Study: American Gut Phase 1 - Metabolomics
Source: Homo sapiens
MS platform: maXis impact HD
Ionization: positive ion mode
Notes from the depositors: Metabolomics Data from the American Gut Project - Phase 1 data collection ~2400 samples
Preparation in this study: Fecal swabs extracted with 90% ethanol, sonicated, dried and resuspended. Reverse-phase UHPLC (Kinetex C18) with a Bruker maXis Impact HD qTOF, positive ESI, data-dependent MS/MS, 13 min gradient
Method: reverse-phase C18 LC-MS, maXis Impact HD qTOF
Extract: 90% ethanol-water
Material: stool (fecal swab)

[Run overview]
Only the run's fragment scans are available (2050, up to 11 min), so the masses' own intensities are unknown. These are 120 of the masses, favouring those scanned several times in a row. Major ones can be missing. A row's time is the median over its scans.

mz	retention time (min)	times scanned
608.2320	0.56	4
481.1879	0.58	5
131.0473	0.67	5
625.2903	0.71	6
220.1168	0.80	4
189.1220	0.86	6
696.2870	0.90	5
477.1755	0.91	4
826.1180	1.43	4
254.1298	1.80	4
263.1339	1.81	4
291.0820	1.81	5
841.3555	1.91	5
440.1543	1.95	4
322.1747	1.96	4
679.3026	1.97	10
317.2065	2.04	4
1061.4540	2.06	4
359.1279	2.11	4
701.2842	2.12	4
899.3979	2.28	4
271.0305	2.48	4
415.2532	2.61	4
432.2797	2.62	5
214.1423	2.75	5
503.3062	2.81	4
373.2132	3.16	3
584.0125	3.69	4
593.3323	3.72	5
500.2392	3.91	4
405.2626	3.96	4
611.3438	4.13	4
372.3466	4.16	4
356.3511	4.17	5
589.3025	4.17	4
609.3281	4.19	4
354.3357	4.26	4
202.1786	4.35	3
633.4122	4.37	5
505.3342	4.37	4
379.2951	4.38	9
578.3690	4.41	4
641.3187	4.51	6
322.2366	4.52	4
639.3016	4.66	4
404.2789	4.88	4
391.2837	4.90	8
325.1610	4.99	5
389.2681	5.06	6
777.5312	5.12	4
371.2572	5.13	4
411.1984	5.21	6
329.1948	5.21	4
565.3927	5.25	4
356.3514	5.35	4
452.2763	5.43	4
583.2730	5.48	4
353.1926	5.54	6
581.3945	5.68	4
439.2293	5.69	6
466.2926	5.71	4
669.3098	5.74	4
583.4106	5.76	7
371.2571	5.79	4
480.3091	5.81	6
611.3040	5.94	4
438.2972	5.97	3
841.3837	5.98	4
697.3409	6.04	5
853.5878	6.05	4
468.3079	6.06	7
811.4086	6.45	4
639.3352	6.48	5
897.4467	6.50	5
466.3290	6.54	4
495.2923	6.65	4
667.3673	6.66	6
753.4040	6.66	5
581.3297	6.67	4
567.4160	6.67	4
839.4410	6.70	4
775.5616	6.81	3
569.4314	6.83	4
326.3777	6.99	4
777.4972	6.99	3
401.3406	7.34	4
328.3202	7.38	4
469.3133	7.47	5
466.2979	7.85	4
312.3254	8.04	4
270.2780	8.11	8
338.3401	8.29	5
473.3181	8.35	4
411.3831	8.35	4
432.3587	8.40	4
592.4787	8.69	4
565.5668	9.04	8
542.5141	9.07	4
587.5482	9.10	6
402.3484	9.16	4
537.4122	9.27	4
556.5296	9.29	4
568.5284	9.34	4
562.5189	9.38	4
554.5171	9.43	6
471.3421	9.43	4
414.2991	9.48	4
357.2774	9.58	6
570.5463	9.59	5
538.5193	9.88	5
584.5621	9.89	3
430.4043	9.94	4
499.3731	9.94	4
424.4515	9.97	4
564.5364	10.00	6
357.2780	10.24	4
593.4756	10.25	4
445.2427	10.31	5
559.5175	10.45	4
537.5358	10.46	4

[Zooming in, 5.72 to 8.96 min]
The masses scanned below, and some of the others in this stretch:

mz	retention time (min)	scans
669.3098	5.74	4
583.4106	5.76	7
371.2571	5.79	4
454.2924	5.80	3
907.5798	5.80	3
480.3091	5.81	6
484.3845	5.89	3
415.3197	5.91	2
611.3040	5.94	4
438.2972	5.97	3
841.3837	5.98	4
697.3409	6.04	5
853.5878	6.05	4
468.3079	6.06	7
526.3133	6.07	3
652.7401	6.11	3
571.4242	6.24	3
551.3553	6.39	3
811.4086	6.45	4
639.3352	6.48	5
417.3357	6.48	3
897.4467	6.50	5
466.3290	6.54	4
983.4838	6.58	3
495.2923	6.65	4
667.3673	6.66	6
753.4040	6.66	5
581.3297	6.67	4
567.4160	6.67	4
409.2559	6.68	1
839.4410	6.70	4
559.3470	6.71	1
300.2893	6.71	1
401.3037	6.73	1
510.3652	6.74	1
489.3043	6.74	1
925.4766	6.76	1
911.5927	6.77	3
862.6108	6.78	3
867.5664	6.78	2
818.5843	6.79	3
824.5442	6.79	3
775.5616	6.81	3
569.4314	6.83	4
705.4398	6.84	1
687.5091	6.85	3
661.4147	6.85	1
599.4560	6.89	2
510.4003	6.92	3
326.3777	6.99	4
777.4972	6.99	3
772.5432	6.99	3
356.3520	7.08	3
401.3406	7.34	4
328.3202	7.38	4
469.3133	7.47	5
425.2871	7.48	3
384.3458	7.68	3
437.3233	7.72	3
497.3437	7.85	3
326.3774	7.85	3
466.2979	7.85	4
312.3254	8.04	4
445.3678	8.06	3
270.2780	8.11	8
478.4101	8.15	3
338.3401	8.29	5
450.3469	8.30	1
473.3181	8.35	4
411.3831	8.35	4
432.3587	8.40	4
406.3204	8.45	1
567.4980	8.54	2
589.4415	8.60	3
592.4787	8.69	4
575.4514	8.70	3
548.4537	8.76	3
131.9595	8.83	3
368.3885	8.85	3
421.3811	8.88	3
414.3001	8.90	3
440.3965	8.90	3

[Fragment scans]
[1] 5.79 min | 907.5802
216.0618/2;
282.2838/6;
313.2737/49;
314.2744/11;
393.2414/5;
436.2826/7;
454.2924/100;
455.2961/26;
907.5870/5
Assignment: Peaks explained: 454.2924 C28H40NO4+, 436.2826 C28H38NO3+. The ion is C42H89N2O14P2+. Estimated probability 1.00.

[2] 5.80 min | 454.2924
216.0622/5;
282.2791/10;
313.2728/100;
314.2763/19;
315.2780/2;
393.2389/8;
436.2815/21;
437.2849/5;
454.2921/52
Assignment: Level 3: LPE 16:0 | C21H44NO7P | [M+H]+.

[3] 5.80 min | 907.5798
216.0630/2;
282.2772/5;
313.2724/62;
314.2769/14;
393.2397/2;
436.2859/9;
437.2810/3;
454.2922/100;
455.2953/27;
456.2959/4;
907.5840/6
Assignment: Comes out with scan 2, and together they fit one molecule, C21H44NO7P, as [M+H]+ there and [2M+H]+ here. So this ion is probably C42H89N2O14P2+.

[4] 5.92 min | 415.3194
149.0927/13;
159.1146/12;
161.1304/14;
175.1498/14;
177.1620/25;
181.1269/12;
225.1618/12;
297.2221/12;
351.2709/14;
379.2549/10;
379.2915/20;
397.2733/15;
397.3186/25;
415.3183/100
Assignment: The ion is C27H43O3+. A better scan would help confirm this.

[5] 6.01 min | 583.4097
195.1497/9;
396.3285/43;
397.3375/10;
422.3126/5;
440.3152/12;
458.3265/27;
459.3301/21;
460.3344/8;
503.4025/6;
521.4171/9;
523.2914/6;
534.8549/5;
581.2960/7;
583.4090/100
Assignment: No confident formula. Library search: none.

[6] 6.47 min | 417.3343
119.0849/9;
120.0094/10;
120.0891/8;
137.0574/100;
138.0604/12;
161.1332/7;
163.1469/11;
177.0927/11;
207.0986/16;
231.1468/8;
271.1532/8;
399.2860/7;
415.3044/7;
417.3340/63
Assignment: The ion is C27H45O3+. A better scan would help confirm this.

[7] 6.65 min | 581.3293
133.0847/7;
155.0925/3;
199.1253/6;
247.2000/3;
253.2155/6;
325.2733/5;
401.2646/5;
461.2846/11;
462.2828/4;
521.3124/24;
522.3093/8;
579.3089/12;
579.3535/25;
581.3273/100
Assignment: Losses from the precursor: C6H12O6 to 401.2646. Ion formula probably C31H49O10+. A better scan would help confirm this.

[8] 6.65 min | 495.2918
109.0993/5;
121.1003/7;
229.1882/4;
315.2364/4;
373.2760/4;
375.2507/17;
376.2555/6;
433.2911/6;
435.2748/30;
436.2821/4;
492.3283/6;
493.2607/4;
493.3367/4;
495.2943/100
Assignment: Low-mass fragments fit 121.1003 C9H13+. No confident formula. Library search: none.

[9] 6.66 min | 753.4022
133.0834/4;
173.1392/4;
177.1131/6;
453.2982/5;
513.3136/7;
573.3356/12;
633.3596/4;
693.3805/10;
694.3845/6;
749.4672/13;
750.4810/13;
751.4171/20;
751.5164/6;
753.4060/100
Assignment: Losses from the precursor: C6H12O6 to 573.3356. No confident formula. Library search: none.

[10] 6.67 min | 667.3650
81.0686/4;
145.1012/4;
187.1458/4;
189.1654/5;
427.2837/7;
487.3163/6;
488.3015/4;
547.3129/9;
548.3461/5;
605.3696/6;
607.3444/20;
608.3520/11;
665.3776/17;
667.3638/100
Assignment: Low-mass fragments fit 81.0686 C6H9+. No confident formula. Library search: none.

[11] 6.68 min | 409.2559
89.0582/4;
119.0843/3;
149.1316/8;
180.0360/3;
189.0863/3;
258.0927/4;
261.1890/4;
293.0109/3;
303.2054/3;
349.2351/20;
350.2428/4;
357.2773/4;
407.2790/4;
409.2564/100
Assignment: Low-mass fragments fit 149.1316 C11H17+, 119.0843 C9H11+, 89.0582 C4H9O2+. Possible markers: 89.0582 (polyethylene glycol unit). No confident formula. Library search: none.

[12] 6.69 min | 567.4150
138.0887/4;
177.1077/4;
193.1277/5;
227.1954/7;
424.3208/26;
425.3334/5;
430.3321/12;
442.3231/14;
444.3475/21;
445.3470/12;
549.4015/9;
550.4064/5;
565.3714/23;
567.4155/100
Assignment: Losses from the precursor: H2O to 549.4015. No confident formula. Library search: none.

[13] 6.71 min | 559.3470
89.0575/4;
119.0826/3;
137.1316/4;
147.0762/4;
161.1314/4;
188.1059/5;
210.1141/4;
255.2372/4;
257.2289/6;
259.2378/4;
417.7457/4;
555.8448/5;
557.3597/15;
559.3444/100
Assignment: Ion formula probably C27H52NaO10+. This ion alone may not settle the call.

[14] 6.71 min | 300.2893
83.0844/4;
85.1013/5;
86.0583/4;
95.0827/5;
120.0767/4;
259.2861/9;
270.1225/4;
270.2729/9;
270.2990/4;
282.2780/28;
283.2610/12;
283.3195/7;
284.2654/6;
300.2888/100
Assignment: Losses from the precursor: NH3 to 283.2610. Assigned ions: 283.2610 C18H35O2+, 282.2780 C18H36NO+, 85.1013 C6H13+. Likely formula C18H37NO2 ([M+H]+, ion C18H38NO2+).

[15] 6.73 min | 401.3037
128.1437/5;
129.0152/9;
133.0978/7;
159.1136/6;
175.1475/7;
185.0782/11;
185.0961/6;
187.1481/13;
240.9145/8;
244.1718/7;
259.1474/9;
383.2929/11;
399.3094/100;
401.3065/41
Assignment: Assigned product ions: 383.2929 C26H39O2+, 175.1475 C13H19+. Ion formula probably C26H41O3+. Some main peaks are unassigned, so the spectrum may be mixed.

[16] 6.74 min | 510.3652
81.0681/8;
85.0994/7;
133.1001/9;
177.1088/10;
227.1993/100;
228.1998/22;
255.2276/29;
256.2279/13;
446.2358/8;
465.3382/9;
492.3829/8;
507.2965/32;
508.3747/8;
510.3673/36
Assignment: Ion formula probably C25H52NO9+. A better scan would help confirm this.

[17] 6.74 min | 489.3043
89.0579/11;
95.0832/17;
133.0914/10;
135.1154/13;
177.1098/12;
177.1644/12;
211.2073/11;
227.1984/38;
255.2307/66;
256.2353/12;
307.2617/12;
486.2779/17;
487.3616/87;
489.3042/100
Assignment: Low-mass fragments fit 135.1154 C10H15+. No confident formula. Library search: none.

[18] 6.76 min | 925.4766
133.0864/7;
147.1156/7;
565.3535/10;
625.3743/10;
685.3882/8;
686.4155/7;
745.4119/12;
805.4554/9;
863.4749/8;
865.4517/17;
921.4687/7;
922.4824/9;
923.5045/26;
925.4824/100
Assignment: Losses from the precursor: C2H4O2 to 865.4517. Low-mass fragments fit 147.1156 C11H15+. No confident formula. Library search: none.

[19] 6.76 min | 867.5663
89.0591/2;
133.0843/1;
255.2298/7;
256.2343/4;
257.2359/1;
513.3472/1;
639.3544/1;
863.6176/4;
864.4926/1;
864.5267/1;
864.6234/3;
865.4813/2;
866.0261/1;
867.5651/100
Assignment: Low-mass fragments fit 89.0591 C4H9O2+. Possible markers: 89.0591 (polyethylene glycol unit). No confident formula. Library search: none.

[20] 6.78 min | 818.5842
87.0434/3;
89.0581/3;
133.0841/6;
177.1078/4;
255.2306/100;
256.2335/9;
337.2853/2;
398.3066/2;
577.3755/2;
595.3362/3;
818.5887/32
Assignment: [M+NH4]+ of C40H80O15; probably CCCCCCCCCCCCCC(=O)OCCOCCOCCOCCOCCOCCOCCOCCOCCOCCOCCOCCOCCO or a near isomer. Estimated probability 0.76.

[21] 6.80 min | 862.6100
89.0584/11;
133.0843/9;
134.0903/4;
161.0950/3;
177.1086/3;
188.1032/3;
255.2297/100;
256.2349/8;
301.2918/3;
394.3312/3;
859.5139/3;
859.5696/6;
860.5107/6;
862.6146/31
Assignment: Assigned product ions: 255.2297 C16H31O2+, 89.0584 C4H9O2+. [M+NH4]+ of C42H84O16; probably CCCCCCCCCCCCCC(=O)OCCOCCOCCOCCOCCOCCOCCOCCOCCOCCOCCOCCOCCOCCO or a near isomer. Estimated probability 0.74.

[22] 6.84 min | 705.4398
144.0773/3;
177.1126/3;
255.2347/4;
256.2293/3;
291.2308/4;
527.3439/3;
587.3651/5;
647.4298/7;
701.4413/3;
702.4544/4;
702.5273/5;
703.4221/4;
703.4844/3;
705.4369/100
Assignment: The ion is C34H66NaO13+. A better scan would help confirm this.

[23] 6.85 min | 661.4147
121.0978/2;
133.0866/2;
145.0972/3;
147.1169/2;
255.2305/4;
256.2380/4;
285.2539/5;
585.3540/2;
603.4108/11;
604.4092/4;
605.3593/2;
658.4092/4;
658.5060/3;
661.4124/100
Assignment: The ion is C32H62NaO12+. A better scan would help confirm this.

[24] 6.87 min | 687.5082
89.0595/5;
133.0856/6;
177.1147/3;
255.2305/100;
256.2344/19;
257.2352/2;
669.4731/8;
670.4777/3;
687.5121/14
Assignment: Ion formula probably C35H73O12+. The selected precursor is its M+2 isotope peak. Estimated probability 0.68.

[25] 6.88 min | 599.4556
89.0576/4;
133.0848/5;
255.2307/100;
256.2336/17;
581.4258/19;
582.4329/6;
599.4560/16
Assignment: Ion formula probably C31H65O10+. The selected precursor is its M+2 isotope peak. Estimated probability 0.55.

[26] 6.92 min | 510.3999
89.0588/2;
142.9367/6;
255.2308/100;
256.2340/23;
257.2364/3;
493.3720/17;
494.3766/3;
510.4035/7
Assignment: Peaks explained: 493.3720 C26H53O8+, 255.2308 C16H31O2+. [M+NH4]+ of C26H52O8; a weak lead is CCCCCCCCCCCCCC(=O)OCCOCCOCCOCCOCCOCCO or something close to it. Estimated probability 0.60.

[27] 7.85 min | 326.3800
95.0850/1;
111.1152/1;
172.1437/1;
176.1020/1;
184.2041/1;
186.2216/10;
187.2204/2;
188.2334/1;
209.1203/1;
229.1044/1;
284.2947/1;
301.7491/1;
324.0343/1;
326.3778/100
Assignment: The ion is C22H48N+. A better scan would help confirm this.

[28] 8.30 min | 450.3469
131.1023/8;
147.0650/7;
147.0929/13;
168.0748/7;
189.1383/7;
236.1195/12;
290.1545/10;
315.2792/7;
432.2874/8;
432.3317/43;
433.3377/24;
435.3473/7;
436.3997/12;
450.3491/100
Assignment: Losses from the precursor: H2O to 432.3317. Low-mass fragments fit 168.0748 C7H10N3O2+. No confident formula. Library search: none.

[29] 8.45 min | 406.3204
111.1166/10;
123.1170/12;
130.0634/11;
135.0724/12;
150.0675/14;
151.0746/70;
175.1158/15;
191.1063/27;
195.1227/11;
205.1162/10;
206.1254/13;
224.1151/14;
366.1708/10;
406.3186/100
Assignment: Low-mass fragments fit 130.0634 C9H8N+, 111.1166 C8H15+. Possible markers: 130.0634 (indole methylene). No confident formula. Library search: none.

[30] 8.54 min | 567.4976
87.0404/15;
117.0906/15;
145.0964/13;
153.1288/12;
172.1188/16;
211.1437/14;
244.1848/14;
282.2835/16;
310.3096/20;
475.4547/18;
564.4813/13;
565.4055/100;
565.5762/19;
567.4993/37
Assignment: Low-mass fragments fit 117.0906 C6H13O2+. No confident formula. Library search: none.

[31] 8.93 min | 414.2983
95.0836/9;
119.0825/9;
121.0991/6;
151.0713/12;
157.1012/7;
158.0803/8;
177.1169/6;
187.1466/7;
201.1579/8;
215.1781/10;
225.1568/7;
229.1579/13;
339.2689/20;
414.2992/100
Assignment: Ion formula probably C26H40NO3+. A better scan would help confirm this.

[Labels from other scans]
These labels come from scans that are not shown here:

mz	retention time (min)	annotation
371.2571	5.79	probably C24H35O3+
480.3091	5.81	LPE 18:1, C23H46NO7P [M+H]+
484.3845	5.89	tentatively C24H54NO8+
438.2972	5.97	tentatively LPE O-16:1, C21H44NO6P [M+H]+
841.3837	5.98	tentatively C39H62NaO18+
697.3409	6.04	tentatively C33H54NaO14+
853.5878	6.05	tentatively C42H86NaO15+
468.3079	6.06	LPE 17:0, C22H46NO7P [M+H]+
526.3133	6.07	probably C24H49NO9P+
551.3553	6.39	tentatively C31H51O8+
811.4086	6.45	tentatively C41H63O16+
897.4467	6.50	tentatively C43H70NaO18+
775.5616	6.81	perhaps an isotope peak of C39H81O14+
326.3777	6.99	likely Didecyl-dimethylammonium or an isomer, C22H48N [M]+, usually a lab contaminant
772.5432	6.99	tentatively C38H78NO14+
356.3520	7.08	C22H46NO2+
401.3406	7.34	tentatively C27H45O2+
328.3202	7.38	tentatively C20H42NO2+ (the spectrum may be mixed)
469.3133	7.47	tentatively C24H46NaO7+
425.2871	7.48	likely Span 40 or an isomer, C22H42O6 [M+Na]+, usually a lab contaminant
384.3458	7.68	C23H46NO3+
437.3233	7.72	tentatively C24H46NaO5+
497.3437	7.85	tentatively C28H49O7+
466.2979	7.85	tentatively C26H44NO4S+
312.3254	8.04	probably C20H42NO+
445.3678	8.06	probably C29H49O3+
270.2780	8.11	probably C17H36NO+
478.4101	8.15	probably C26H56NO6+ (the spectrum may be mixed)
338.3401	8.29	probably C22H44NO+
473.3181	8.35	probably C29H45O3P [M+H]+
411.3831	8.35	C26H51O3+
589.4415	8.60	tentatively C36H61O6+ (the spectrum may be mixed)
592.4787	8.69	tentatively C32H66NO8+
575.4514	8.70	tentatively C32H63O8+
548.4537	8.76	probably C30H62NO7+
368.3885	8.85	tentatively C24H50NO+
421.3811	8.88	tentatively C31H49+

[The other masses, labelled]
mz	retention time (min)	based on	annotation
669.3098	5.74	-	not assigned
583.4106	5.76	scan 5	not assigned
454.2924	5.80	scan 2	LPE 16:0, C21H44NO7P [M+H]+
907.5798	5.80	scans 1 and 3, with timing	probably [2M+H]+ of the molecule that gives 454.2924 (LPE 16:0)
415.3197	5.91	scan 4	probably C27H43O3+
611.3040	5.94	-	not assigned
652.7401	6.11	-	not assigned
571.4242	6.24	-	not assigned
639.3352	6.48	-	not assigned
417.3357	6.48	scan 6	probably C27H45O3+
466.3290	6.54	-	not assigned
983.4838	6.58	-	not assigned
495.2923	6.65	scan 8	not assigned
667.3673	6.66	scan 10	not assigned
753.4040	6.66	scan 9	not assigned
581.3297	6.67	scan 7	tentatively C31H49O10+
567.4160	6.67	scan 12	not assigned
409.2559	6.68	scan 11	not assigned
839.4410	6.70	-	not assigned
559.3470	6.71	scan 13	tentatively C27H52NaO10+
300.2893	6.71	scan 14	probably C18H37NO2 [M+H]+
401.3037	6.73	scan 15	tentatively C26H41O3+ (the spectrum may be mixed)
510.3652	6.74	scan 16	tentatively C25H52NO9+
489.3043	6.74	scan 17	not assigned
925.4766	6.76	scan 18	not assigned
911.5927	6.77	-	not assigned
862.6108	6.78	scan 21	likely CCCCCCCCCCCCCC(=O)OCCOCCOCCOCCOCCOCCOCCOCCOCCOCCOCCOCCOCCOCCO or an isomer, C42H84O16 [M+NH4]+, usually a lab contaminant
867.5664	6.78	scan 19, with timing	probably [M+Na]+ of the molecule that gives 862.6108 (C42H84O16), usually a lab contaminant
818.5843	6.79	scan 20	likely CCCCCCCCCCCCCC(=O)OCCOCCOCCOCCOCCOCCOCCOCCOCCOCCOCCOCCOCCO or an isomer, C40H80O15 [M+NH4]+, usually a lab contaminant
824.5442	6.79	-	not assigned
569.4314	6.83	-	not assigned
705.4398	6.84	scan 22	probably C34H66NaO13+
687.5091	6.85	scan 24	perhaps an isotope peak of C35H73O12+
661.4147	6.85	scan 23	probably C32H62NaO12+
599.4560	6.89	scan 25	perhaps an isotope peak of C31H65O10+
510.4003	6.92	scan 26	tentatively CCCCCCCCCCCCCC(=O)OCCOCCOCCOCCOCCOCCO or an isomer, C26H52O8 [M+NH4]+, usually a lab contaminant
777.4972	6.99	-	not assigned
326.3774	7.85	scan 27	probably C22H48N+
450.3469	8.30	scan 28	not assigned
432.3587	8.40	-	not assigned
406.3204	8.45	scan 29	not assigned
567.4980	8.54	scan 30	not assigned
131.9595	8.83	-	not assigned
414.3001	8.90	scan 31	tentatively C26H40NO3+
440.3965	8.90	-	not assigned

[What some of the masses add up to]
- At 5.80 min, 2 masses probably come from one molecule, LPE 16:0 (C21H44NO7P): 454.2924 [M+H]+ and 907.5798 [2M+H]+.
- At 6.78 min, 2 masses probably come from one molecule, likely CCCCCCCCCCCCCC(=O)OCCOCCOCCOCCOCCOCCOCCOCCOCCOCCOCCOCCOCCOCCO or an isomer (C42H84O16), usually a lab contaminant: 862.6108 [M+NH4]+ and 867.5664 [M+Na]+.